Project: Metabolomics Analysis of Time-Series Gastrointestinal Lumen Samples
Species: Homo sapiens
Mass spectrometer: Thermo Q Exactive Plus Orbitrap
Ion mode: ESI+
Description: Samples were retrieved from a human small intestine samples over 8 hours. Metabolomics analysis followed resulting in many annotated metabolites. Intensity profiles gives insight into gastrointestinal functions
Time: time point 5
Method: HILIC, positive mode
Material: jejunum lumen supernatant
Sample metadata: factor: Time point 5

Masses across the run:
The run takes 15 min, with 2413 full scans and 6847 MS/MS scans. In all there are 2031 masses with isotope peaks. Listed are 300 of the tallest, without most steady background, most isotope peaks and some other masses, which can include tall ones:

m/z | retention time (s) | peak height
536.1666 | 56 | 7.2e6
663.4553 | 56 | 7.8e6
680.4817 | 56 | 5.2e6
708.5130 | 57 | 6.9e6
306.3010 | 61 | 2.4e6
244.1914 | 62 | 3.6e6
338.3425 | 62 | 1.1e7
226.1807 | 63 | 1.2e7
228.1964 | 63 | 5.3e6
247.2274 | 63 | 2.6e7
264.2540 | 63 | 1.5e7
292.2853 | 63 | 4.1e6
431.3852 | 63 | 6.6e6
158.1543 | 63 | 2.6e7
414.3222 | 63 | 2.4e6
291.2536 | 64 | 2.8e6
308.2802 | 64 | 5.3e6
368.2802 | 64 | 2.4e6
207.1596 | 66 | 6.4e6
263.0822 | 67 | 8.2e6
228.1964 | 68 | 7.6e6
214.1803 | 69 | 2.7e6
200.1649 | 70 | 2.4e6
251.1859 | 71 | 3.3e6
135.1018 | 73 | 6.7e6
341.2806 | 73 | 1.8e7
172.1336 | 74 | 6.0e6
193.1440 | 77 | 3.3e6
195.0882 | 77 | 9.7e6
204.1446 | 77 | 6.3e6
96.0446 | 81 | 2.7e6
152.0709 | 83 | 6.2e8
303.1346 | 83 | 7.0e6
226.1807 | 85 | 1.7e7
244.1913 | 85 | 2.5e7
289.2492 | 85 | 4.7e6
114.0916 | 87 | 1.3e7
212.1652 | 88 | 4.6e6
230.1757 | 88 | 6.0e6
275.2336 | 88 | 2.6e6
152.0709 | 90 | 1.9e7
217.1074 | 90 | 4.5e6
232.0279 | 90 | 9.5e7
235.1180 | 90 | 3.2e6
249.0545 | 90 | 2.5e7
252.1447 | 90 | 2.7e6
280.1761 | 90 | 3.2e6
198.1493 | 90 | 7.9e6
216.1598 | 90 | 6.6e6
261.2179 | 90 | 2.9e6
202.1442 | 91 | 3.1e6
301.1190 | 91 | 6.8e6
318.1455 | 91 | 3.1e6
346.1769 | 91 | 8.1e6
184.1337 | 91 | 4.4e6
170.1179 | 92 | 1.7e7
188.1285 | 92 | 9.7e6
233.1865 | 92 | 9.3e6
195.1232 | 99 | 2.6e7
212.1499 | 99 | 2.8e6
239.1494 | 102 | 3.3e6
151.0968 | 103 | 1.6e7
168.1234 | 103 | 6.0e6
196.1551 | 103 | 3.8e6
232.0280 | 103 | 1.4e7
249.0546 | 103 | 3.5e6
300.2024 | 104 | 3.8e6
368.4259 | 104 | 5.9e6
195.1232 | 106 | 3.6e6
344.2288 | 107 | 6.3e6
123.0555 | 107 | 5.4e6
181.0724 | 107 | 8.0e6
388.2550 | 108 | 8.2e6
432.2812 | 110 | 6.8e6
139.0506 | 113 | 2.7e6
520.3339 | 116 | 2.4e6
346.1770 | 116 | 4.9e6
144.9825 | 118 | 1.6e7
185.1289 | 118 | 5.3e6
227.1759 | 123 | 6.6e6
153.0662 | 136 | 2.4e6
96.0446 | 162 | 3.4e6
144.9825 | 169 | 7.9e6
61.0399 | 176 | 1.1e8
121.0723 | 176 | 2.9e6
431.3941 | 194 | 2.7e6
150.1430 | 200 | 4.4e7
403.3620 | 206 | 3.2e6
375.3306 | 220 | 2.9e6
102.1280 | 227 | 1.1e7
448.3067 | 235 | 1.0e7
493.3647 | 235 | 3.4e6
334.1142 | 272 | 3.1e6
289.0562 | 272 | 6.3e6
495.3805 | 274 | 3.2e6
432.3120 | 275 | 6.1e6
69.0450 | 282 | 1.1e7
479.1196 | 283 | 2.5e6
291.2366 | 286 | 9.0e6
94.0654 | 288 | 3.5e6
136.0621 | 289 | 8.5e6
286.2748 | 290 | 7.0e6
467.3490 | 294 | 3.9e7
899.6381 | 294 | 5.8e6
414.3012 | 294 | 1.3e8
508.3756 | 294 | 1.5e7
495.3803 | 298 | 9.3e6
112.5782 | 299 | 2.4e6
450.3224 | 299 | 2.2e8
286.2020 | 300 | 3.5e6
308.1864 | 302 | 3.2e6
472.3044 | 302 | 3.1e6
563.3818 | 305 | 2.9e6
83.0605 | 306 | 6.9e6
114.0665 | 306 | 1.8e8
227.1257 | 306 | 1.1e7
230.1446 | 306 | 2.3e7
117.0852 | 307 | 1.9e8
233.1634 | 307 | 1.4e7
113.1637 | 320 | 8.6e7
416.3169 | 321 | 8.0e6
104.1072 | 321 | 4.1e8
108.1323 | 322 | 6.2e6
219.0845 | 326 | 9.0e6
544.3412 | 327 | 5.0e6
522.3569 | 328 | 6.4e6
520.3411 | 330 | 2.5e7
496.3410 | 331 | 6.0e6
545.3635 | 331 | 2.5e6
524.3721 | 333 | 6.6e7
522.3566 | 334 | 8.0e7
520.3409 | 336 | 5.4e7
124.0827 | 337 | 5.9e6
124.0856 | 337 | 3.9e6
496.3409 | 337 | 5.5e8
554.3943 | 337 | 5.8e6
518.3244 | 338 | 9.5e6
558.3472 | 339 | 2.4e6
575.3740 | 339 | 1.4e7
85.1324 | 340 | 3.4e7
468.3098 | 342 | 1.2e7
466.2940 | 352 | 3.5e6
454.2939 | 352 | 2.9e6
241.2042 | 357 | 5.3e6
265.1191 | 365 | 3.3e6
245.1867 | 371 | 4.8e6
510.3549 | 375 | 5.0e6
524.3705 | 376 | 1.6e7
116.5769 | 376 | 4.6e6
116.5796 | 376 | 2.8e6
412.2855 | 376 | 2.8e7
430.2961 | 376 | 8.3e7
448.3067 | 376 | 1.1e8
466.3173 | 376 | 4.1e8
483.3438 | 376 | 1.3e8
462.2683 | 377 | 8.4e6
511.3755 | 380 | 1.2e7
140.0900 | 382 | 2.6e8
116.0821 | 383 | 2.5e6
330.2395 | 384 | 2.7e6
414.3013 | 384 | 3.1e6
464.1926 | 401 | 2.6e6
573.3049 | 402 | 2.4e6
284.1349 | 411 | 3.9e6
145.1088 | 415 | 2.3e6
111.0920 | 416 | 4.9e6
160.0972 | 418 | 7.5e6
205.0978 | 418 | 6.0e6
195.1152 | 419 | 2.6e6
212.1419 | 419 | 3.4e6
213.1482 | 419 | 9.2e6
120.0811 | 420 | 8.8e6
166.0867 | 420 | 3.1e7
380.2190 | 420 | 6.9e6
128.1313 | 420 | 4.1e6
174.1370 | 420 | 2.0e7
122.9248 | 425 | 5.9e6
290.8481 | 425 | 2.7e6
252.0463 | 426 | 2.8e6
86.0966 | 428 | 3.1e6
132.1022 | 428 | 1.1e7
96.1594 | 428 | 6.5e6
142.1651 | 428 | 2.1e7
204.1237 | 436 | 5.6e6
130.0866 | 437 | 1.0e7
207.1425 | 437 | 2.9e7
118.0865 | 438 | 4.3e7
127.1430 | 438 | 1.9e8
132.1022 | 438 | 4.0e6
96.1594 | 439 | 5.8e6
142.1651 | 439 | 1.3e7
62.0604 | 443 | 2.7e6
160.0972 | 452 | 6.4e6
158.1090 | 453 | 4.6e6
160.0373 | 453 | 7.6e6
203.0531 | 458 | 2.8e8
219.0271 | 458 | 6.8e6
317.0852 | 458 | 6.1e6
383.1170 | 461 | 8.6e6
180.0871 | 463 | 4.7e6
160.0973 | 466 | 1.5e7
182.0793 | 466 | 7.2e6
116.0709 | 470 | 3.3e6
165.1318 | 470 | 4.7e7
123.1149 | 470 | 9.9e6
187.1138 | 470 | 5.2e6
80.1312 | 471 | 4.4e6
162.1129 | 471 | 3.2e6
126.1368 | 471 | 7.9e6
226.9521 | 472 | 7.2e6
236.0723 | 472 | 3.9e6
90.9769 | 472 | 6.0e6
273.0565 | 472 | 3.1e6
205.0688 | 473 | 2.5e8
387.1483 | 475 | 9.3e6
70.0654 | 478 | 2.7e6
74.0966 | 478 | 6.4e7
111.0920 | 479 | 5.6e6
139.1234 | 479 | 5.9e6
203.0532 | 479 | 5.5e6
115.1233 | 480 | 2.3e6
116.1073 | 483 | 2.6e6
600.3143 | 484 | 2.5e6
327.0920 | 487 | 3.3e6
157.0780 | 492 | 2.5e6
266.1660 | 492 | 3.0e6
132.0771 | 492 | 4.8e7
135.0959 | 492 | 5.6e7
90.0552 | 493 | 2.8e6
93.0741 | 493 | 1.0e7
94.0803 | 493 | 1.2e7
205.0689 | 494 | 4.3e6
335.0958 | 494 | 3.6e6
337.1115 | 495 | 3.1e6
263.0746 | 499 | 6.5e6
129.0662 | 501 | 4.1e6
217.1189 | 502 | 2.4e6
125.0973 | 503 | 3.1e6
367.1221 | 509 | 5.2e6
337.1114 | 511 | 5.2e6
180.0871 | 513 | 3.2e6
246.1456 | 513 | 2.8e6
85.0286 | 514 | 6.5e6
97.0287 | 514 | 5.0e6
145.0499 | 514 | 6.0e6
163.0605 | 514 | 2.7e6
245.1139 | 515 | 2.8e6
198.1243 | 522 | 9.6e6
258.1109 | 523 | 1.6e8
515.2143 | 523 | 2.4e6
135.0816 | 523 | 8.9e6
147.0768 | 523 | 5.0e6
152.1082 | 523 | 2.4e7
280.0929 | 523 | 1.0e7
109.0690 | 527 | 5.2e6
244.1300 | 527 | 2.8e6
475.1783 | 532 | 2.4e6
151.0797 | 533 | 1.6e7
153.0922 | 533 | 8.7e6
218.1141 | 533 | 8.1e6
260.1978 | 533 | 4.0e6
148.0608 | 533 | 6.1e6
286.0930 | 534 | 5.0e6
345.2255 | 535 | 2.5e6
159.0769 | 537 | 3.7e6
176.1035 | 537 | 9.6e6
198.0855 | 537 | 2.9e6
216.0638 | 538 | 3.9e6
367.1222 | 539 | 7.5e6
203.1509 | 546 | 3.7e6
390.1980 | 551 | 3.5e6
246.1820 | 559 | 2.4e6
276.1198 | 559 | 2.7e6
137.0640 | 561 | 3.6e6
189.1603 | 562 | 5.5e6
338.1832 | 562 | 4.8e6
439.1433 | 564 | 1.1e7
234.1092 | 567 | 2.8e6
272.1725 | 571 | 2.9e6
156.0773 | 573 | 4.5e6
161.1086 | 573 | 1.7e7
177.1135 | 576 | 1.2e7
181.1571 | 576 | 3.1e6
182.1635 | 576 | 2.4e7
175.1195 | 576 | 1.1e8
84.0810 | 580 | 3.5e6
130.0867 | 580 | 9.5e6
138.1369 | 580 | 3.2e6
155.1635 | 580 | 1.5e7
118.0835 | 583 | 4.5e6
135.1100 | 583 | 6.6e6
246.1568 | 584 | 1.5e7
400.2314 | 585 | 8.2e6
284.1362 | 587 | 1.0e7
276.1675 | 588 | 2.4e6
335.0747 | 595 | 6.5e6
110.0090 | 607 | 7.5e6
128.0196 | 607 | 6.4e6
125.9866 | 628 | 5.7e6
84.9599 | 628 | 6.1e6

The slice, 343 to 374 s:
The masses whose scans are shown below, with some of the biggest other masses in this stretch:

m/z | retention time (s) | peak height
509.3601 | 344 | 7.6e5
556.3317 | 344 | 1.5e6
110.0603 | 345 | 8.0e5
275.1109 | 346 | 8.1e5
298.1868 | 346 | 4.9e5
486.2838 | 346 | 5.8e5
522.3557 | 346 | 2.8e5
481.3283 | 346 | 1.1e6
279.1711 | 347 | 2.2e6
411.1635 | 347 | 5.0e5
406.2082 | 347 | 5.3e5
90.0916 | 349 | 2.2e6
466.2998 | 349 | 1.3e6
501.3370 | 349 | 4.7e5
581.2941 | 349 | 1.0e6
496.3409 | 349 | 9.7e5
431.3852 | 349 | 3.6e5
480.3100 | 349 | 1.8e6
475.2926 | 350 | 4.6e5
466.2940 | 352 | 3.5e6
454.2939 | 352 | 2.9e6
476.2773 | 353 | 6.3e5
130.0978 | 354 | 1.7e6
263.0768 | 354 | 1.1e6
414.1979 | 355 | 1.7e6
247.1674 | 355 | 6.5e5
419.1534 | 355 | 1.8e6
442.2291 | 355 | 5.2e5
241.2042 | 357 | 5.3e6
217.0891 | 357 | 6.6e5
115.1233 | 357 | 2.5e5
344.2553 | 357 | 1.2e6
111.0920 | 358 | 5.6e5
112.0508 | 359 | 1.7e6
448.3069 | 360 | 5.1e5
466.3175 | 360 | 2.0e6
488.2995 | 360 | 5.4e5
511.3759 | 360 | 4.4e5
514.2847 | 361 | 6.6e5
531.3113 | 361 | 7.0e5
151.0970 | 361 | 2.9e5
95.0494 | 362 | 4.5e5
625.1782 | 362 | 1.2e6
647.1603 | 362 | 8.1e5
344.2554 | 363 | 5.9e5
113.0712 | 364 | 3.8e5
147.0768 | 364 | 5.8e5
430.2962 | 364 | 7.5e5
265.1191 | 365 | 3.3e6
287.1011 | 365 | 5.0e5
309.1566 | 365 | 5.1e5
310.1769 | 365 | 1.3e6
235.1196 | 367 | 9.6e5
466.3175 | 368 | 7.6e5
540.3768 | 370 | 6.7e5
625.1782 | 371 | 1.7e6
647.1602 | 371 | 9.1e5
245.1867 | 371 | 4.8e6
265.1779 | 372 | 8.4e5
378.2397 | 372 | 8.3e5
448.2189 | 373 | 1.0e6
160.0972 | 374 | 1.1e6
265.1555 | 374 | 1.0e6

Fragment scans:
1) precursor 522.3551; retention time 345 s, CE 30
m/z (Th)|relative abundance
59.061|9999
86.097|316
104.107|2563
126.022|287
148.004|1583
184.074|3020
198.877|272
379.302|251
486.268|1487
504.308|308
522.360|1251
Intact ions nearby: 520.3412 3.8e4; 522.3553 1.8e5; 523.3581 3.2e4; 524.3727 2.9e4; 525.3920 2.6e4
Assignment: Fragments are those of a lysophosphatidylcholine. Mass fits LPC 18:1, C26H52NO7P, as [M+H]+.
Peak formulas, by exact mass: m/z 104.107 C5H14NO+; m/z 184.074 C5H15NO4P+; m/z 522.360 precursor

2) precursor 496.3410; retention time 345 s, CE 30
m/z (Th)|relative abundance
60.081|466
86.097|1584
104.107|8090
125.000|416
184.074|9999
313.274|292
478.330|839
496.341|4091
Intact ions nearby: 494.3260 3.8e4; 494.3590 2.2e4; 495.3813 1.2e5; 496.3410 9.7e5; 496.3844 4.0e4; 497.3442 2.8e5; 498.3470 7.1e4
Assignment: lysophosphatidylcholine; LPC 16:0; C24H50NO7P; [M+H]+. The spectrum gives chain length, not branching or attachment site.
Peak formulas, by exact mass: m/z 60.081 C3H10N+; m/z 86.097 C5H12N+; m/z 104.107 C5H14NO+; m/z 125.000 C2H6O4P+; m/z 184.074 C5H15NO4P+; m/z 478.330 C24H49NO6P+ (loss of H2O); m/z 496.341 precursor

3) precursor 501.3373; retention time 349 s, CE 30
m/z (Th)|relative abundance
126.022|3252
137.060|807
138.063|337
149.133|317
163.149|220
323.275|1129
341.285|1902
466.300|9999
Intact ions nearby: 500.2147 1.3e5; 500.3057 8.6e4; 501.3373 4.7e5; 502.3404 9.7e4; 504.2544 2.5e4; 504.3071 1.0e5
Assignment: [M+NH4]+ of C26H45NO5S: Taurolithocholic acid, CC(CCC(=O)NCCS(=O)(=O)O)C1CCC2C3CCC4CC(O)CCC4(C)C3CCC12C, or an isomer much like it.
Peak formulas, by exact mass: m/z 126.022 C2H8NO3S+; m/z 137.060 C8H9O2+; m/z 323.275 C24H35+; m/z 341.285 C24H37O+; m/z 466.300 C26H44NO4S+ (loss of H2O + NH3)
Candidates for C26H45NO5S [M+NH4]+, with the chance of each: Taurolithocholic acid, CC(CCC(=O)NCCS(=O)(=O)O)C1CCC2C3CCC4CC(O)CCC4(C)C3CCC12C, p=37%; something else, p=63%

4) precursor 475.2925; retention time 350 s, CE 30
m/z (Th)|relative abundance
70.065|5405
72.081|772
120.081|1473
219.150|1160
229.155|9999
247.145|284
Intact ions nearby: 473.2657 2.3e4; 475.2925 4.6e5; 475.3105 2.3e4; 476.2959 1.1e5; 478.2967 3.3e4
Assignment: Ion formula C25H39N4O5+; adduct and structure open. Class: Polypeptides.
Peak formulas, by exact mass: m/z 70.065 C4H8N+; m/z 72.081 C4H10N+; m/z 120.081 C8H10N+; m/z 219.150 C13H19N2O+; m/z 229.155 C11H21N2O3+

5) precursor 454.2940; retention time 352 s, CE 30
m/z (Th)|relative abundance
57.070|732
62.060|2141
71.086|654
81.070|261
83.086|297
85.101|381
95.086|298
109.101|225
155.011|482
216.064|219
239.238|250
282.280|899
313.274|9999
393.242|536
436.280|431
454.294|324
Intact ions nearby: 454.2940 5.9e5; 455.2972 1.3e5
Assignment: LPE 16:0, C21H44NO7P, [M+H]+; lysophosphatidylethanolamine by its class-specific fragments.
Peak formulas, by exact mass: m/z 57.070 C4H9+; m/z 62.060 C2H8NO+; m/z 71.086 C5H11+; m/z 155.011 C3H8O5P+; m/z 282.280 C18H36NO+; m/z 313.274 C19H37O3+; m/z 393.242 C19H38O6P+ (loss of C2H7NO); m/z 454.294 precursor

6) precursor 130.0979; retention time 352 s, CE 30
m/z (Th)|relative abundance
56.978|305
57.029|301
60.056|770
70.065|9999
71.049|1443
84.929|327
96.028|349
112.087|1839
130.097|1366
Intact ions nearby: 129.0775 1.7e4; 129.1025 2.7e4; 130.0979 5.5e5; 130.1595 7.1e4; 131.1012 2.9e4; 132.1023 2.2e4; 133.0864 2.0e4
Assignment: Likely formula C5H11N3O ([M+H]+, ion C5H12N3O+).
Peak formulas, by exact mass: m/z 70.065 C4H8N+ (loss of CH4N2O); m/z 71.049 C4H7O+ (loss of CH5N3); m/z 112.087 C5H10N3+ (loss of H2O); m/z 130.097 precursor
Candidates for C5H11N3O [M+H]+, with the chance of each: 4-guanidinobutanal, N=C(N)NCCCC=O, p=24%; 2-hydroxypyrrolidine-1-carboximidamide, N=C(N)N1CCCC1O, p=15%; something else, p=61%

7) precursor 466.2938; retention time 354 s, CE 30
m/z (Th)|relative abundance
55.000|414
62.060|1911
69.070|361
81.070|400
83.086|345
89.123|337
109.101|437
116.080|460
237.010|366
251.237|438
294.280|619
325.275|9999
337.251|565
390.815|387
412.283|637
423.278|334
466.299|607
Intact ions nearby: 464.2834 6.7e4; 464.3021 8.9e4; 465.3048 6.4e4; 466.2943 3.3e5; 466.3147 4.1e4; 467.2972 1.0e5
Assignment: LPE 17:1, C22H44NO7P, [M+H]+; lysophosphatidylethanolamine by its class-specific fragments.
Peak formulas, by exact mass: m/z 62.060 C2H8NO+; m/z 109.101 C8H13+; m/z 251.237 C17H31O+; m/z 294.280 C19H36NO+; m/z 325.275 C20H37O3+; m/z 337.251 C17H38O4P+; m/z 412.283 C19H43NO6P+ (loss of C3H2O); m/z 466.299 precursor

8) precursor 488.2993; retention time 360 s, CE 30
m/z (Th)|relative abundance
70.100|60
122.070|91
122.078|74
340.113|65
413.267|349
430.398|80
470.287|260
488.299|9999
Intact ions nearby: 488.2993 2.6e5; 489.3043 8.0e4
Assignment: [M+Na]+ of C26H43NO6: glycocholic acid, CC(CCC(=O)NCC(=O)O)C1CCC2C3C(O)CC4CC(O)CCC4(C)C3CC(O)C12C, or an isomer much like it.

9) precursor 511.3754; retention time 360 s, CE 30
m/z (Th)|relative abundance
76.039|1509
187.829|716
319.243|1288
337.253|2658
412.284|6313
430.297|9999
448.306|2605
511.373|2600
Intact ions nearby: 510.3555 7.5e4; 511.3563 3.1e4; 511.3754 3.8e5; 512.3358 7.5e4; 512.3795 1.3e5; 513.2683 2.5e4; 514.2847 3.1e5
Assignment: Likely formula C28H47NO6 ([M+NH4]+, ion C28H51N2O6+). This scan alone may not settle the call.
Peak formulas, by exact mass: m/z 76.039 C2H6NO2+; m/z 412.284 C26H38NO3+; m/z 430.297 C26H40NO4+; m/z 448.306 C26H42NO5+; m/z 511.373 precursor
Candidates for C28H47NO6 [M+NH4]+, with the chance of each: CCOC(=O)CNC(=O)CCC(C)C1CCC2C3C(O)CC4CC(O)CCC4(C)C3CC(O)C12C, p=29%; something else, p=71%

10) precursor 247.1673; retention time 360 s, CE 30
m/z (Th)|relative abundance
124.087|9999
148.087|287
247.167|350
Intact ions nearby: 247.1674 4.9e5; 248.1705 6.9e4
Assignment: Tentative composition C12H19N6+.
Peak formulas, by exact mass: m/z 124.087 C6H10N3+; m/z 247.167 precursor

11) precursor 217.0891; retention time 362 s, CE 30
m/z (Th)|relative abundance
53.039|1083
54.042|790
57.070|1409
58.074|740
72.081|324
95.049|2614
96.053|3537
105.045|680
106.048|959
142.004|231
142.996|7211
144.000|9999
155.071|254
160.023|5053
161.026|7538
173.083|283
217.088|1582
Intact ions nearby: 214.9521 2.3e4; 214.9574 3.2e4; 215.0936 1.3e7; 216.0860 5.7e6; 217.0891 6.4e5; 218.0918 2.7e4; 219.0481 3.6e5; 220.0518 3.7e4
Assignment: Probably not a sample metabolite as such: magnesium adduct ion, MgC4H16N3O4Na+.

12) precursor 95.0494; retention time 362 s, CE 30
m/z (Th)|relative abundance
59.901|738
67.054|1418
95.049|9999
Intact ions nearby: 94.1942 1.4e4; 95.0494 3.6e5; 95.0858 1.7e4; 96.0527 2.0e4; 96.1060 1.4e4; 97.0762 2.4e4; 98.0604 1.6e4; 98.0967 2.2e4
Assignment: Ion formula C6H7O+; adduct and structure open. This scan alone may not settle the call.
Peak formulas, by exact mass: m/z 67.054 C5H7+ (loss of CO); m/z 95.049 precursor
Candidates for C6H6O [M+H]+, with the chance of each: Phenol, Oc1ccccc1, p=41%; bicyclo[3.1.0]hex-1(5)-en-6-one, O=c1c2c1CCC2, p=3%; something else, p=56%

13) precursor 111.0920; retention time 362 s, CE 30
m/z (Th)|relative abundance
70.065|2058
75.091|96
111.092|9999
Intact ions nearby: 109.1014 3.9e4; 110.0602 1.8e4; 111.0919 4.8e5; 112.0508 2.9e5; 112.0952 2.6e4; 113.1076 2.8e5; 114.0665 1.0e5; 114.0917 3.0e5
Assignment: Ion formula C6H11N2+; adduct and structure open. This scan alone may not settle the call.
Peak formulas, by exact mass: m/z 70.065 C4H8N+ (loss of C2H3N); m/z 111.092 precursor

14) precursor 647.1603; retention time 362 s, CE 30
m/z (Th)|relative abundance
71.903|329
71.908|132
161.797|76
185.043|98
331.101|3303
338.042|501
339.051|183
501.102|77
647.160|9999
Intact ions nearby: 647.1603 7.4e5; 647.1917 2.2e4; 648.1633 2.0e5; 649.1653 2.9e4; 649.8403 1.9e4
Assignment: [M+Na]+ of C28H32O16; probably isorhamnetin-3-O-rutinoside, COc1cc(-c2oc3cc(O)cc(O)c3c(=O)c2OC2OC(COC3OC(C)C(O)C(O)C3O)C(O)C(O)C2O)ccc1O or a near isomer.
Peak formulas, by exact mass: m/z 331.101 C12H20NaO9+; m/z 338.042 C18H10O7+•; m/z 339.051 C18H11O7+; m/z 647.160 precursor

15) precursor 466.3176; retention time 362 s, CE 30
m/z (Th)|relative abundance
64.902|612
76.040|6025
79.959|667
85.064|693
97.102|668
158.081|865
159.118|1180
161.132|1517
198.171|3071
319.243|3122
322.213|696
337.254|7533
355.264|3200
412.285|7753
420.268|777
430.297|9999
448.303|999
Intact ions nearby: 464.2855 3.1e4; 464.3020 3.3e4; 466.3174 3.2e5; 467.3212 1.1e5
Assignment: Elutes with scan 8, and the two masses fit one molecule, C26H43NO6, as [M+Na]+ there and [M+H]+ here. Going by this scan only: Tentatively glycohyocholic acid, CC(CCC(=O)NCC(=O)O)C1CCC2C3C(O)C(O)C4CC(O)CCC4(C)C3CCC12C (C26H43NO6, [M+H]+). Class: Steroids and steroid derivatives.
Peak formulas, by exact mass: m/z 76.040 C2H6NO2+; m/z 85.064 C5H9O+; m/z 97.102 C7H13+; m/z 158.081 C7H12NO3+; m/z 159.118 C12H15+; m/z 161.132 C12H17+; m/z 319.243 C24H31+; m/z 337.254 C24H33O+; m/z 355.264 C24H35O2+; m/z 412.285 C26H38NO3+ (loss of 3 H2O); m/z 430.297 C26H40NO4+ (loss of 2 H2O)
Candidates for C26H43NO6 [M+H]+, with the chance of each: glycohyocholic acid, CC(CCC(=O)NCC(=O)O)C1CCC2C3C(O)C(O)C4CC(O)CCC4(C)C3CCC12C, p=65%; something else, p=35%

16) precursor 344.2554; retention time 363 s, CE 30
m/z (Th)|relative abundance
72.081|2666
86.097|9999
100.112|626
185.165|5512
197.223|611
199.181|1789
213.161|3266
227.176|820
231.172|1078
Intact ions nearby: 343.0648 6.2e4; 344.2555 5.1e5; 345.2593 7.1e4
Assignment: [M+H]+ of C17H33N3O4; a weak lead is Val-Leu-Ile, CCC(C)C(NC(=O)C(CC(C)C)NC(=O)C(N)C(C)C)C(=O)O or something close to it. Class: Polypeptides.
Peak formulas, by exact mass: m/z 72.081 C4H10N+; m/z 86.097 C5H12N+; m/z 100.112 C6H14N+; m/z 185.165 C10H21N2O+; m/z 199.181 C11H23N2O+; m/z 213.161 C11H21N2O2+; m/z 227.176 C12H23N2O2+

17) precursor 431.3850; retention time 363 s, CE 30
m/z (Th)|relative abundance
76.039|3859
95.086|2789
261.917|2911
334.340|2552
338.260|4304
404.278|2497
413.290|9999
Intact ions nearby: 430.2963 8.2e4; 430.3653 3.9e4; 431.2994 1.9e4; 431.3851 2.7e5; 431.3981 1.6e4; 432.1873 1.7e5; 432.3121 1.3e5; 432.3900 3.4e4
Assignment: By mass alone: 95.086 C7H11+, 76.039 C2H6NO2+. No confident formula. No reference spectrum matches.

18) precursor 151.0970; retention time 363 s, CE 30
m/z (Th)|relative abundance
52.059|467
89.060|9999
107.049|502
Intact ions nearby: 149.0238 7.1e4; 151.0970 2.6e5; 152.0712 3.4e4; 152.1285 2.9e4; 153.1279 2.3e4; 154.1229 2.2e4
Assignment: Likely formula C6H14O4 ([M+H]+, ion C6H15O4+).
Peak formulas, by exact mass: m/z 89.060 C4H9O2+ (loss of C2H6O2)
Candidates for C6H14O4 [M+H]+, with the chance of each: Triethylene glycol, OCCOCCOCCO, p=41%; something else, p=59%

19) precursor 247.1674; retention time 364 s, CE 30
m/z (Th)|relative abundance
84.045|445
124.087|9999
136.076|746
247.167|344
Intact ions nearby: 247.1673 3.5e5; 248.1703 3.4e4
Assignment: Ion formula C12H19N6+; adduct and structure open. This scan alone may not settle the call.
Peak formulas, by exact mass: m/z 124.087 C6H10N3+; m/z 247.167 precursor

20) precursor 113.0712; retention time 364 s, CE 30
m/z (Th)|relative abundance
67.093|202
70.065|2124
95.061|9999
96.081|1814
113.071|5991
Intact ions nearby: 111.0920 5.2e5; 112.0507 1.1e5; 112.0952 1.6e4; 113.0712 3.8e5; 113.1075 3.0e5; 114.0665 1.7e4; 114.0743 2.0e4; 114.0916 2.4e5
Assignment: Likely formula C5H8N2O ([M+H]+, ion C5H9N2O+).
Peak formulas, by exact mass: m/z 70.065 C4H8N+ (loss of HNCO); m/z 95.061 C5H7N2+ (loss of H2O); m/z 113.071 precursor

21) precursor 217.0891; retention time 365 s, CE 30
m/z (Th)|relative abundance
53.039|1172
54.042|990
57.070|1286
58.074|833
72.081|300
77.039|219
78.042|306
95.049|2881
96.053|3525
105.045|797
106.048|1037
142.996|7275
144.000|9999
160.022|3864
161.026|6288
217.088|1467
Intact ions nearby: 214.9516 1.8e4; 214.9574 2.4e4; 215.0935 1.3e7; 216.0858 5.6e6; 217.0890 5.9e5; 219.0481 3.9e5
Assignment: Probably not a sample metabolite as such: magnesium adduct ion, MgC4H16N3O4Na+.

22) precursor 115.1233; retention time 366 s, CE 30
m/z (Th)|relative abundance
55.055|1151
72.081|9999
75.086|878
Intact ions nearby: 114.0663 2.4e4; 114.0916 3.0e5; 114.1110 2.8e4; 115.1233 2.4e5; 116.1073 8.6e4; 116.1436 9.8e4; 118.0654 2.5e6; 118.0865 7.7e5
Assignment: Ion formula C6H15N2+; adduct and structure open.
Peak formulas, by exact mass: m/z 55.055 C4H7+ (loss of C2H8N2); m/z 72.081 C4H10N+ (loss of C2H5N)

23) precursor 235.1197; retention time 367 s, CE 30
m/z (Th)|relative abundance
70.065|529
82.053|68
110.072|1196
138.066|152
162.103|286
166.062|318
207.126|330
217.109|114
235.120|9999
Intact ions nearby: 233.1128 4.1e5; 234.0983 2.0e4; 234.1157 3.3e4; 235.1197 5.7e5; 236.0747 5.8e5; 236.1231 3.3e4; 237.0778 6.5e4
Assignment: Neutral formula C11H14N4O2 ([M+H]+); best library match Cyclo(his-pro), SMILES O=C1C(Cc2cnc[nH]2)NC(=O)C2CCCN12.
Peak formulas, by exact mass: m/z 70.065 C4H8N+ pyrrolinium (proline/pyrrolidine immonium); m/z 110.072 C5H8N3+ histidine immonium; m/z 138.066 C6H8N3O+ (loss of C5H7NO); m/z 162.103 C9H12N3+ (loss of C2H3NO2); m/z 166.062 C7H8N3O2+ (loss of C4H7N); m/z 217.109 C11H13N4O+ (loss of H2O); m/z 235.120 precursor

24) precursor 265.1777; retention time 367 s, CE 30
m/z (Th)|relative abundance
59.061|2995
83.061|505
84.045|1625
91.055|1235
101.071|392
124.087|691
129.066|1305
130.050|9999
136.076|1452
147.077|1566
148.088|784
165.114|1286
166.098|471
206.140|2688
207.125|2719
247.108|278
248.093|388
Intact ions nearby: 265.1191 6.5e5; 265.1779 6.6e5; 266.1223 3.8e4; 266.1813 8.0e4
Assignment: Tentative composition C12H21N6O+. This ion alone may not settle the call.
Peak formulas, by exact mass: m/z 59.061 C2H7N2+; m/z 83.061 C4H7N2+; m/z 84.045 C4H6NO+; m/z 91.055 C7H7+; m/z 124.087 C6H10N3+; m/z 136.076 C8H10NO+; m/z 148.088 C8H10N3+; m/z 165.114 C8H13N4+; m/z 166.098 C8H12N3O+ (loss of C4H9N3); m/z 206.140 C10H16N5+ (loss of C2H5NO); m/z 207.125 C10H15N4O+ (loss of C2H6N2)

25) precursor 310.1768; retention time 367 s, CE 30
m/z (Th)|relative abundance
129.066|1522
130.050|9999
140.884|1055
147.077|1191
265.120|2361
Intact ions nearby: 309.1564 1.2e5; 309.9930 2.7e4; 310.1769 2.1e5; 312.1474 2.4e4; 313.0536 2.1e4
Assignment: Tentative composition C15H24N3O4+.
Peak formulas, by exact mass: m/z 129.066 C5H9N2O2+; m/z 130.050 C5H8NO3+; m/z 147.077 C5H11N2O3+

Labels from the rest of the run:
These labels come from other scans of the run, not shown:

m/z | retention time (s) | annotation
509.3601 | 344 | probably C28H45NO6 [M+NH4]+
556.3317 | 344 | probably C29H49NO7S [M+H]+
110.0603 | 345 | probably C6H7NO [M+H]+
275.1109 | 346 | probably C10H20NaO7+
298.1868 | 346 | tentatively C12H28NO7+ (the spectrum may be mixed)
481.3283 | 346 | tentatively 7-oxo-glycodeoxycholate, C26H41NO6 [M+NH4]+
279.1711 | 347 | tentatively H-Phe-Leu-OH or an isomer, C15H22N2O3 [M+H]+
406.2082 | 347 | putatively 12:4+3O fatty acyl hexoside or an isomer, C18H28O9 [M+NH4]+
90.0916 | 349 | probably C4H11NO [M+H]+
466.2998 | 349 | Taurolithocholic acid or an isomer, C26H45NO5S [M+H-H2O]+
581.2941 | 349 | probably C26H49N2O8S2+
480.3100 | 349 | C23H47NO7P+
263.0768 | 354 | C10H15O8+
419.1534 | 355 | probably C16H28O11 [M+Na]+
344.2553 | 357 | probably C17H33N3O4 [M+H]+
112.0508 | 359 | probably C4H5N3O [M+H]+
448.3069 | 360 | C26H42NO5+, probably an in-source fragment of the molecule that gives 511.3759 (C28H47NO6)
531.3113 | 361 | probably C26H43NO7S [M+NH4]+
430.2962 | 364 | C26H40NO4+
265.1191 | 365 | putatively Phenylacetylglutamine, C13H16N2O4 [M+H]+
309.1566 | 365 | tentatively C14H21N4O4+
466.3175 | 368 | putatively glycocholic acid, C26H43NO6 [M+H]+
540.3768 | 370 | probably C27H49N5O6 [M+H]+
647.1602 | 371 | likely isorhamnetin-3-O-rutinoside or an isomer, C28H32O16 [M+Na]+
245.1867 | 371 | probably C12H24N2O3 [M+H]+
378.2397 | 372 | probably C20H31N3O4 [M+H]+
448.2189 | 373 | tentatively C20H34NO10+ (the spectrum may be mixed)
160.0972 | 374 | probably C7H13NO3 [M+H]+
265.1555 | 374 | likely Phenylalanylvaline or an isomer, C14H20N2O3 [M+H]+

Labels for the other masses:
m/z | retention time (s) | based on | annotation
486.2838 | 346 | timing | probably [M+Na]+ of the molecule that gives 481.3283 (tentatively 7-oxo-glycodeoxycholate)
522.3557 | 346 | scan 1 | LPC 18:1, C26H52NO7P [M+H]+
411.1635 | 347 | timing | probably [M+Na]+ of the molecule that gives 406.2082 (putatively 12:4+3O fatty acyl hexoside or an isomer)
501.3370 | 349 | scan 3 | Taurolithocholic acid or an isomer, C26H45NO5S [M+NH4]+
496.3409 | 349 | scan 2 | LPC 16:0, C24H50NO7P [M+H]+
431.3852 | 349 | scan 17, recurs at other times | unassigned (perhaps background, or a peak's tail)
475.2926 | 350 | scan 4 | C25H39N4O5+
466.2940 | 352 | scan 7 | LPE 17:1, C22H44NO7P [M+H]+
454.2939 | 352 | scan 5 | LPE 16:0, C21H44NO7P [M+H]+
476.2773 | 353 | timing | probably [M+Na]+ of the molecule that gives 454.2939 (LPE 16:0)
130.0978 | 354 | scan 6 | probably C5H11N3O [M+H]+
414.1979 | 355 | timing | probably [M+NH4]+ of the molecule that gives 419.1534 (C16H28O11)
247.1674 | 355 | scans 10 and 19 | tentatively C12H19N6+
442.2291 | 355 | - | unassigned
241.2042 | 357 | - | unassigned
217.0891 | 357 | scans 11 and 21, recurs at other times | probably a magnesium adduct ion (perhaps background, or a peak's tail)
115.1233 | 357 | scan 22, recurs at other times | C6H15N2+ (perhaps background, or a peak's tail)
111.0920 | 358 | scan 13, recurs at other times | probably C6H11N2+ (perhaps background, or a peak's tail)
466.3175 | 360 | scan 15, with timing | tentatively glycohyocholic acid, C26H43NO6 [M+H]+, though it may just be [M+H]+ of the molecule that gives 488.2995 (likely glycocholic acid or an isomer)
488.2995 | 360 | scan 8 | likely glycocholic acid or an isomer, C26H43NO6 [M+Na]+
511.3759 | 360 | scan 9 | probably C28H47NO6 [M+NH4]+
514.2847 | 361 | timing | probably [M+H]+ of the molecule that gives 531.3113 (C26H43NO7S)
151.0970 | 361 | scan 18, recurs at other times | probably C6H14O4 [M+H]+ (perhaps background, or a peak's tail)
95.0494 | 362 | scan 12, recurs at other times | probably C6H7O+ (perhaps background, or a peak's tail)
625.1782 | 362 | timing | probably [M+H]+ of the molecule that gives 647.1603 (likely isorhamnetin-3-O-rutinoside or an isomer)
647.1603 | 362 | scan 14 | likely isorhamnetin-3-O-rutinoside or an isomer, C28H32O16 [M+Na]+
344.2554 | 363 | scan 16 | tentatively Val-Leu-Ile or an isomer, C17H33N3O4 [M+H]+
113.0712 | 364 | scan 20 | probably C5H8N2O [M+H]+
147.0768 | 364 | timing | probably an in-source fragment of the molecule that gives 310.1769 (tentatively C15H24N3O4+)
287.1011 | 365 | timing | probably [M+Na]+ of the molecule that gives 265.1191 (putatively Phenylacetylglutamine)
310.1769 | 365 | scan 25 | tentatively C15H24N3O4+
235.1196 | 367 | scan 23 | putatively Cyclo(his-pro), C11H14N4O2 [M+H]+
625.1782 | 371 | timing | probably [M+H]+ of the molecule that gives 647.1602 (likely isorhamnetin-3-O-rutinoside or an isomer)
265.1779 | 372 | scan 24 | tentatively C12H21N6O+

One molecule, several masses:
- At 346 s, 2 masses probably come from one molecule, tentatively 7-oxo-glycodeoxycholate (C26H41NO6): 481.3283 [M+NH4]+ and 486.2838 [M+Na]+.
- At 347 s, 2 masses probably come from one molecule, putatively 12:4+3O fatty acyl hexoside or an isomer (C18H28O9): 406.2082 [M+NH4]+ and 411.1635 [M+Na]+.
- At 352 s, 2 masses probably come from one molecule, LPE 16:0 (C21H44NO7P): 454.2939 [M+H]+ and 476.2773 [M+Na]+.
- At 355 s, 2 masses probably come from one molecule, C16H28O11: 419.1534 [M+Na]+ and 414.1979 [M+NH4]+.
- At 360 s, 2 masses probably come from one molecule, C28H47NO6: 511.3759 [M+NH4]+ and 448.3069 fragment.
- At 361 s, 2 masses probably come from one molecule, C26H43NO7S: 531.3113 [M+NH4]+ and 514.2847 [M+H]+.
- At 362 s, 2 masses probably come from one molecule, likely isorhamnetin-3-O-rutinoside or an isomer (C28H32O16): 647.1603 [M+Na]+ and 625.1782 [M+H]+.
- At 365 s, 2 masses probably come from one molecule, putatively Phenylacetylglutamine (C13H16N2O4): 265.1191 [M+H]+ and 287.1011 [M+Na]+.
- At 371 s, 2 masses probably come from one molecule, likely isorhamnetin-3-O-rutinoside or an isomer (C28H32O16): 647.1602 [M+Na]+ and 625.1782 [M+H]+.